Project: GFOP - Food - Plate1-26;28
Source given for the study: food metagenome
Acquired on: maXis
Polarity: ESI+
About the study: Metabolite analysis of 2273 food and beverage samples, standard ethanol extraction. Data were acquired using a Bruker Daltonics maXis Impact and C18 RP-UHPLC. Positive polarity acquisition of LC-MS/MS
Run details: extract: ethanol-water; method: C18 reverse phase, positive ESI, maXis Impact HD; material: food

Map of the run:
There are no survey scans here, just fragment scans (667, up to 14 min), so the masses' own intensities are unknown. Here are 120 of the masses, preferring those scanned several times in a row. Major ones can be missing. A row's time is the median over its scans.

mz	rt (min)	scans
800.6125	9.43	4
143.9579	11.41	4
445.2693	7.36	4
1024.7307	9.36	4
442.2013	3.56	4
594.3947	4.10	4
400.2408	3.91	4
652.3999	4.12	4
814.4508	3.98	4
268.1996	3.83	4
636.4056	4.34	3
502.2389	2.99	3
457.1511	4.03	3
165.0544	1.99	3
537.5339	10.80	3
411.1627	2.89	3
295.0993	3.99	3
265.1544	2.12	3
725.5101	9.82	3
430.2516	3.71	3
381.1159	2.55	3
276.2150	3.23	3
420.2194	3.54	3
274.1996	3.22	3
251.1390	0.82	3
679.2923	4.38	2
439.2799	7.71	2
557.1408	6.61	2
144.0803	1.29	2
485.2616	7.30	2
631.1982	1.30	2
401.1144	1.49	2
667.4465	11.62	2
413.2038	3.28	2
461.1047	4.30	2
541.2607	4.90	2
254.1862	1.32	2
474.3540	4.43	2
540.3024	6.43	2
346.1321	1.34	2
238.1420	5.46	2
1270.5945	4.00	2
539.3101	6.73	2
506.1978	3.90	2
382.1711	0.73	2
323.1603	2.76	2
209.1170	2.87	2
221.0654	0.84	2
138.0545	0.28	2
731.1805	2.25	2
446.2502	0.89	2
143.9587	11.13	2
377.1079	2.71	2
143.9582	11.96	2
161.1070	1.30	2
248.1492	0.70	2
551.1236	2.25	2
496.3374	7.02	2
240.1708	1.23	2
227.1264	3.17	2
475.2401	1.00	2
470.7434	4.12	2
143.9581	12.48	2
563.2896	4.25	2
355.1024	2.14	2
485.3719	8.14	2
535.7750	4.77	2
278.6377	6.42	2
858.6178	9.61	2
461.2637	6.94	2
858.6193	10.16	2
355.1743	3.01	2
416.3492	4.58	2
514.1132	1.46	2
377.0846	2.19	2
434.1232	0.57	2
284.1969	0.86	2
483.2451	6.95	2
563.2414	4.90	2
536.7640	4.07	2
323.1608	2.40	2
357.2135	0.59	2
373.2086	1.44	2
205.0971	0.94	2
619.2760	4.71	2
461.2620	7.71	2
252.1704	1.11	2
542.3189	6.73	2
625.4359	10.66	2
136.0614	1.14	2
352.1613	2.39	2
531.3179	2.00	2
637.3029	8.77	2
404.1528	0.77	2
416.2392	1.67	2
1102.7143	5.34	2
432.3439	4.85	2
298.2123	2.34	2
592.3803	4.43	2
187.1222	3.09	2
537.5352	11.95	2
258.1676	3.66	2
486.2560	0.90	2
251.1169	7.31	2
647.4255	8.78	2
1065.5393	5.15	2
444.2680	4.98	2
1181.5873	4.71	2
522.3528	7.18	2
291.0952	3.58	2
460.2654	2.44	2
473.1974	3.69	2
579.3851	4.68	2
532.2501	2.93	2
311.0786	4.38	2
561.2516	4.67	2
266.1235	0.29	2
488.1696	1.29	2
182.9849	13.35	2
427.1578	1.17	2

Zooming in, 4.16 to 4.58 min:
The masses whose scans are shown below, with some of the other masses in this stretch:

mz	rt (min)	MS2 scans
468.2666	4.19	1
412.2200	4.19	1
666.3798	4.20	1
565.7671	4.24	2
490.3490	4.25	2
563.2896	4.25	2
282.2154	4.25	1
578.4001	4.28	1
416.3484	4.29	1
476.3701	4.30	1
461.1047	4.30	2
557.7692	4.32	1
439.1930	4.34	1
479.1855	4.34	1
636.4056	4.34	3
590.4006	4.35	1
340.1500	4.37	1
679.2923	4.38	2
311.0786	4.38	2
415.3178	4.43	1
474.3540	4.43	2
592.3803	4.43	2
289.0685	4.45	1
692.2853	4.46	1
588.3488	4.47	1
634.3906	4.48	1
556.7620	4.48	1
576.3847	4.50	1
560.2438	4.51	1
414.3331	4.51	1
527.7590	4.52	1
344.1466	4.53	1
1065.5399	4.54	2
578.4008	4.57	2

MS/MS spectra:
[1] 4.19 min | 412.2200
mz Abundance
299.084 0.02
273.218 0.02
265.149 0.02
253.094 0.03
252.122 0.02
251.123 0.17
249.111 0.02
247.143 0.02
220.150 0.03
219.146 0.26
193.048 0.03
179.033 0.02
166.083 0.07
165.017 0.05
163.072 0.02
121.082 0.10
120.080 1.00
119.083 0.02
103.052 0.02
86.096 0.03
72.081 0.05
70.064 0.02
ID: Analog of Valylphenylalanine (CC(C)C(N)C(=O)NC(Cc1ccccc1)C(=O)O); mass difference +147.0684, +C9H9NO. Likely C23H29N3O4, observed as [M+H]+. Treat the relationship as a lead only.

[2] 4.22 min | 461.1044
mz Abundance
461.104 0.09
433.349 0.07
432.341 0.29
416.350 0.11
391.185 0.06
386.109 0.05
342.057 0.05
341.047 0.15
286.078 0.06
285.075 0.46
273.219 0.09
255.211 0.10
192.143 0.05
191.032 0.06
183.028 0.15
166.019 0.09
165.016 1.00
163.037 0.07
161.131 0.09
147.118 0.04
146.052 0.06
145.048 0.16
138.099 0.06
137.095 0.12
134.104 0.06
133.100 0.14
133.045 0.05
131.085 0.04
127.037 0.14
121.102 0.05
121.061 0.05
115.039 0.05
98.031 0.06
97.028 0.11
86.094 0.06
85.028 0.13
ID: Candidate ion formulas, none certain: C15H26O14P+ 0.28. Precursor loses C6H8O6 to 285.075. Fragments with one fitting formula: 121.102 C9H13+, 86.094 C5H12N+.

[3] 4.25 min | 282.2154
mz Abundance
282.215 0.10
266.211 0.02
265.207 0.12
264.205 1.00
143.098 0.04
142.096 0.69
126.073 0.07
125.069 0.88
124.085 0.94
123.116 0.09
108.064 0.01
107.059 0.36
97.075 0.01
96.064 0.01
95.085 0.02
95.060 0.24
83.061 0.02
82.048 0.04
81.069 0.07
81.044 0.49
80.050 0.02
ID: Ion C15H28N3O2+, likely [M+H]+ of C15H27N3O2; structure open.
Ranked candidates for C15H27N3O2 [M+H]+:
  CCCCCCCCC(=O)NC(CO)Cc1cnc[nH]1 (in silico) (0.20)
  not listed (0.80)

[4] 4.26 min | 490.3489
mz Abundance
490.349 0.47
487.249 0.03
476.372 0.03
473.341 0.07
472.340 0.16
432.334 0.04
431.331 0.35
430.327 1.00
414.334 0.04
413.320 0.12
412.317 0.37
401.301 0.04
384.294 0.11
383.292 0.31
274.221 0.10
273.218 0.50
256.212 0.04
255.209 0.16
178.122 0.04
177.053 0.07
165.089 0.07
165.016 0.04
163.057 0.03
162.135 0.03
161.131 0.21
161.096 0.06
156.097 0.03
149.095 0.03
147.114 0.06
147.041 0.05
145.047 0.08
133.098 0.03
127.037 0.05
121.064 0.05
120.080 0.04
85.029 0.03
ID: Best ion formula, uncertain: C29H48NO5+. A better scan would help confirm this.

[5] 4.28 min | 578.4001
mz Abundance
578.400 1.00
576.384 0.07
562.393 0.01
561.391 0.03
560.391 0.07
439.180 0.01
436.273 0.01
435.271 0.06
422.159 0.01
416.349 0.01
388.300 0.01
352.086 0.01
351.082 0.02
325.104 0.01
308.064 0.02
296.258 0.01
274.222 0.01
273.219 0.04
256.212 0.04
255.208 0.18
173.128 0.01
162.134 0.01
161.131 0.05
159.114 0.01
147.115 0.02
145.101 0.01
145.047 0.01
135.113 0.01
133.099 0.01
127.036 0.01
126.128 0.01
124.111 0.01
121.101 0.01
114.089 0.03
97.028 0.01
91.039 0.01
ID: Tentatively CC1CCC2(NC1)OC1CC3C4CCC5CC(OC6OC(CO)C(O)C(O)C6O)CCC5(C)C4CCC3(C)C1C2C or a related isomer (C33H55NO7, [M+H]+). Likely class: Steroids and steroid derivatives.

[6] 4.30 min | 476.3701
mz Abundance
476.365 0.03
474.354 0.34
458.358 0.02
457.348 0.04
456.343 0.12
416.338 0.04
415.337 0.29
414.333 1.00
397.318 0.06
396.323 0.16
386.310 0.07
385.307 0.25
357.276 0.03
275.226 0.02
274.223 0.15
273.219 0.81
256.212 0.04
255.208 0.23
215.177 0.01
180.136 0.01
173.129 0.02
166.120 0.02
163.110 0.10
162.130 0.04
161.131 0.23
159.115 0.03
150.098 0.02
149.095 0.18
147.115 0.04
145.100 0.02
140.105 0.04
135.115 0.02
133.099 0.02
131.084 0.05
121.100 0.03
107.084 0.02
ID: Best ion formula, uncertain: C29H50NO4+.

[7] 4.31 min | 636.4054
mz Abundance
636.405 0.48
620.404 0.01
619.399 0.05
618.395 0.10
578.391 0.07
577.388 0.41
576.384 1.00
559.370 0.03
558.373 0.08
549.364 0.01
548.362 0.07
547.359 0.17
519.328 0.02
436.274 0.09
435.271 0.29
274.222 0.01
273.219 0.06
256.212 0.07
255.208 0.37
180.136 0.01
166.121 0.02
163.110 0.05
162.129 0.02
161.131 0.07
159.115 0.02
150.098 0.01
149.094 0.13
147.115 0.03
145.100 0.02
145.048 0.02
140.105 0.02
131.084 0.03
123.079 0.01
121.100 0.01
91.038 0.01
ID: Ion C35H58NO9+, likely [M+H]+ of C35H57NO9; structure open. Likely class: Steroids and steroid derivatives.
Ranked candidates for C35H57NO9 [M+H]+:
  CC(=O)OC1CC(C)CNC12OC1CC3C4CCC5CC(OC6OC(CO)C(O)C(O)C6O)CCC5(C)C4CCC3(C)C1C2C (in silico) (0.19)
  not listed (0.81)

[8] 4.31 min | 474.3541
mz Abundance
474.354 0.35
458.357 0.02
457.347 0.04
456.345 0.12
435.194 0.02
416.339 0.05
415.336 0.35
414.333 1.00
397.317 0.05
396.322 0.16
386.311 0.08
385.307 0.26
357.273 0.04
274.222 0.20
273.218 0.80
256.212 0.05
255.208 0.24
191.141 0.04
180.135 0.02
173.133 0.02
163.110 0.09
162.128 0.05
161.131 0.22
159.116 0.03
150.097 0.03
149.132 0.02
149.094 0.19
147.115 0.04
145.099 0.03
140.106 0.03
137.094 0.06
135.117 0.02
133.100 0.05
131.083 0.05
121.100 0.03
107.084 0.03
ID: Composition C29H48NO4+; not identified further. Likely class: Steroids and steroid derivatives.

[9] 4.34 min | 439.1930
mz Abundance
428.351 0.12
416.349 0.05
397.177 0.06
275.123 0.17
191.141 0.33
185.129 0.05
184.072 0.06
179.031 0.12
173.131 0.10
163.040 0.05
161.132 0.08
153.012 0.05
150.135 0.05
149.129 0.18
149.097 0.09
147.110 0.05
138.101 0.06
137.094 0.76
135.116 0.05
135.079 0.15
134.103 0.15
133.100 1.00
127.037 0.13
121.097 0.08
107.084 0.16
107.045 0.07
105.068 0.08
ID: Composition C22H31O9+; not identified further.

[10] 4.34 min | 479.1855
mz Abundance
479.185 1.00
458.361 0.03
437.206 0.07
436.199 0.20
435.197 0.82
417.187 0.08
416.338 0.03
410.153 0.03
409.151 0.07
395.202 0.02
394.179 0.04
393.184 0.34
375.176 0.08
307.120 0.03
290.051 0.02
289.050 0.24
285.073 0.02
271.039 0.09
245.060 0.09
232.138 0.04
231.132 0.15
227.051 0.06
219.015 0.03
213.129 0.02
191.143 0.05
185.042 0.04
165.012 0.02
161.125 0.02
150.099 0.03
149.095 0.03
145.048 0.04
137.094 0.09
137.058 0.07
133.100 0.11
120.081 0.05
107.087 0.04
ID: Ion C22H32NaO10+, likely [M+Na]+ of C22H32O10; structure open.
Ranked candidates for C22H32O10 [M+Na]+:
  CC1=CC(=O)CC(C)(C)C1C=CC(C)OC1OC(COC(=O)CC(=O)O)C(O)C(O)C1O (in silico) (0.19)
  not listed (0.81)

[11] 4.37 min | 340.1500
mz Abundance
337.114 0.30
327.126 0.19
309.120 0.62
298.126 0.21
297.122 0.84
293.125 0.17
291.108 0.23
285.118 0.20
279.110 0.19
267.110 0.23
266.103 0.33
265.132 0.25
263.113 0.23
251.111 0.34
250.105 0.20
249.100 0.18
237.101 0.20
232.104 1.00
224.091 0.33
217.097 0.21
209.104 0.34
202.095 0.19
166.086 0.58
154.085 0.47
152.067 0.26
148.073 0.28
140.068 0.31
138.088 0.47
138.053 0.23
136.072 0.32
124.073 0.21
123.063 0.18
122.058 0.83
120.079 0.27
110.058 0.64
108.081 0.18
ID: Candidate ion formulas, none certain: C15H22N3O6+ 0.08. Fragments with one fitting formula: 108.081 C7H10N+.

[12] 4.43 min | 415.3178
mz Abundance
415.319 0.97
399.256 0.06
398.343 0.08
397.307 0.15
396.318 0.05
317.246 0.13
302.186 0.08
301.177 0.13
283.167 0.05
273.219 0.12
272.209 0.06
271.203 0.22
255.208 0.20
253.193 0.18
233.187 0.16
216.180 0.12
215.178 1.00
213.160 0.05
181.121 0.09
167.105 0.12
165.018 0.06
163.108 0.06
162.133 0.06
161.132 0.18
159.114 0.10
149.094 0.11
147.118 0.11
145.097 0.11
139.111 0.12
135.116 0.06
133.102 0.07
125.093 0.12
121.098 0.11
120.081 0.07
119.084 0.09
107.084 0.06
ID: Best ion formula, uncertain: C27H43O3+.
Ranked candidates for C27H42O3 [M+H]+:
  Pseudodiosgenin, CC1=C(CCC(C)CO)OC2CC3C4CC=C5CC(O)CCC5(C)C4CCC3(C)C12 (0.05)
  3beta-HYDROXYISOALLOSPIROST-9(11)-ENE, CC1CCC2(OC1)OC1CC3C4CCC5CC(O)CCC5(C)C4=CCC3(C)C1C2C (0.05)
  not listed (0.90)

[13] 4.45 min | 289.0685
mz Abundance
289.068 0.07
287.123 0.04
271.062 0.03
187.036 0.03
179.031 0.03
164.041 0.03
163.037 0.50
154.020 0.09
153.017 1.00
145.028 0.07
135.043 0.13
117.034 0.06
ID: C15H12O6, seen as [M+H]+. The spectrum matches Eriodictyol, O=C1CC(c2ccc(O)c(O)c2)Oc2cc(O)cc(O)c21 (MSI level 2). Ambiguous: 3-(3,4-Dihydroxyphenyl)-1-(2,4,6-trihydroxyphenyl)prop-2-en-1-one (O=C(C=Cc1ccc(O)c(O)c1)c1c(O)cc(O)cc1O) fits too. (Flavonoids)

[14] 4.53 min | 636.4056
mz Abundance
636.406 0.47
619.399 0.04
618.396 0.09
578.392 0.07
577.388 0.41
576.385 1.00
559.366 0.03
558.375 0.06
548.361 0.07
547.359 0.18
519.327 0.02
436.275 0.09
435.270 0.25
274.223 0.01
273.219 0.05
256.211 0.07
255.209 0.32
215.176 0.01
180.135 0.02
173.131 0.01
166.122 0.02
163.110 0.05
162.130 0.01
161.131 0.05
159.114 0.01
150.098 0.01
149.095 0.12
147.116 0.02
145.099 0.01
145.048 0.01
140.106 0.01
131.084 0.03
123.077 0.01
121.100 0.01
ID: Ion C35H58NO9+, likely [M+H]+ of C35H57NO9; structure open. Likely class: Steroids and steroid derivatives.
Ranked candidates for C35H57NO9 [M+H]+:
  CC(=O)OC1CC(C)CNC12OC1CC3C4CCC5CC(OC6OC(CO)C(O)C(O)C6O)CCC5(C)C4CCC3(C)C1C2C (in silico) (0.19)
  not listed (0.81)

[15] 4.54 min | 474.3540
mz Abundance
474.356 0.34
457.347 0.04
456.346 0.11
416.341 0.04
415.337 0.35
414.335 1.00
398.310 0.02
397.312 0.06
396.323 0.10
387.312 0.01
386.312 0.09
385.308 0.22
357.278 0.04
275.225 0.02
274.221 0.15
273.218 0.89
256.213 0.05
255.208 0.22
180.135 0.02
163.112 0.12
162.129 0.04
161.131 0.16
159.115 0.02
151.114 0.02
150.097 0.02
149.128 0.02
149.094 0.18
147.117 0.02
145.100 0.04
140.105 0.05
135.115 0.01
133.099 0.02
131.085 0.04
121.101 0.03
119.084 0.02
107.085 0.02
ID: Composition C29H48NO4+; not identified further. Likely class: Steroids and steroid derivatives.

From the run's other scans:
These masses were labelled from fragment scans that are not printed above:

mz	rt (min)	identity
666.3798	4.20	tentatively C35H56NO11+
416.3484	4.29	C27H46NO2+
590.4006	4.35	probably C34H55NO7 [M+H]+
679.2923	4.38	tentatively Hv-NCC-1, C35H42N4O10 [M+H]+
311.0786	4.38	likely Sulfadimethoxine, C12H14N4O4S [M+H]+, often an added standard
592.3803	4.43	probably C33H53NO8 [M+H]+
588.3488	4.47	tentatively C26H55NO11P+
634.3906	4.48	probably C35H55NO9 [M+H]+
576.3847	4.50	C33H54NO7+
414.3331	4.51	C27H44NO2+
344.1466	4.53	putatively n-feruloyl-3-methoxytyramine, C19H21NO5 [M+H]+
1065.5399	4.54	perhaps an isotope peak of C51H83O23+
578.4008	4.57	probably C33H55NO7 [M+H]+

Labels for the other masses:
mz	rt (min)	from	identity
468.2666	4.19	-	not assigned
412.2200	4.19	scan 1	probably C23H29N3O4 [M+H]+
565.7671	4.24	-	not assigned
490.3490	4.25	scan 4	tentatively C29H48NO5+
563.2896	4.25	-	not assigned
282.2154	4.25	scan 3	probably C15H27N3O2 [M+H]+
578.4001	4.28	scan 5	tentatively CC1CCC2(NC1)OC1CC3C4CCC5CC(OC6OC(CO)C(O)C(O)C6O)CCC5(C)C4CCC3(C)C1C2C or an isomer, C33H55NO7 [M+H]+
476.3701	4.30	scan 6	tentatively C29H50NO4+
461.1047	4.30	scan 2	not assigned
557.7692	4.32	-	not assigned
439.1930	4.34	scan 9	C22H31O9+
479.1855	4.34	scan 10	probably C22H32O10 [M+Na]+
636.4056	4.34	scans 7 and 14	probably C35H57NO9 [M+H]+
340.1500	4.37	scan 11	not assigned
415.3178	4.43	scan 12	tentatively C27H43O3+
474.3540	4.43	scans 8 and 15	C29H48NO4+
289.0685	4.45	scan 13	putatively Eriodictyol or an isomer, C15H12O6 [M+H]+
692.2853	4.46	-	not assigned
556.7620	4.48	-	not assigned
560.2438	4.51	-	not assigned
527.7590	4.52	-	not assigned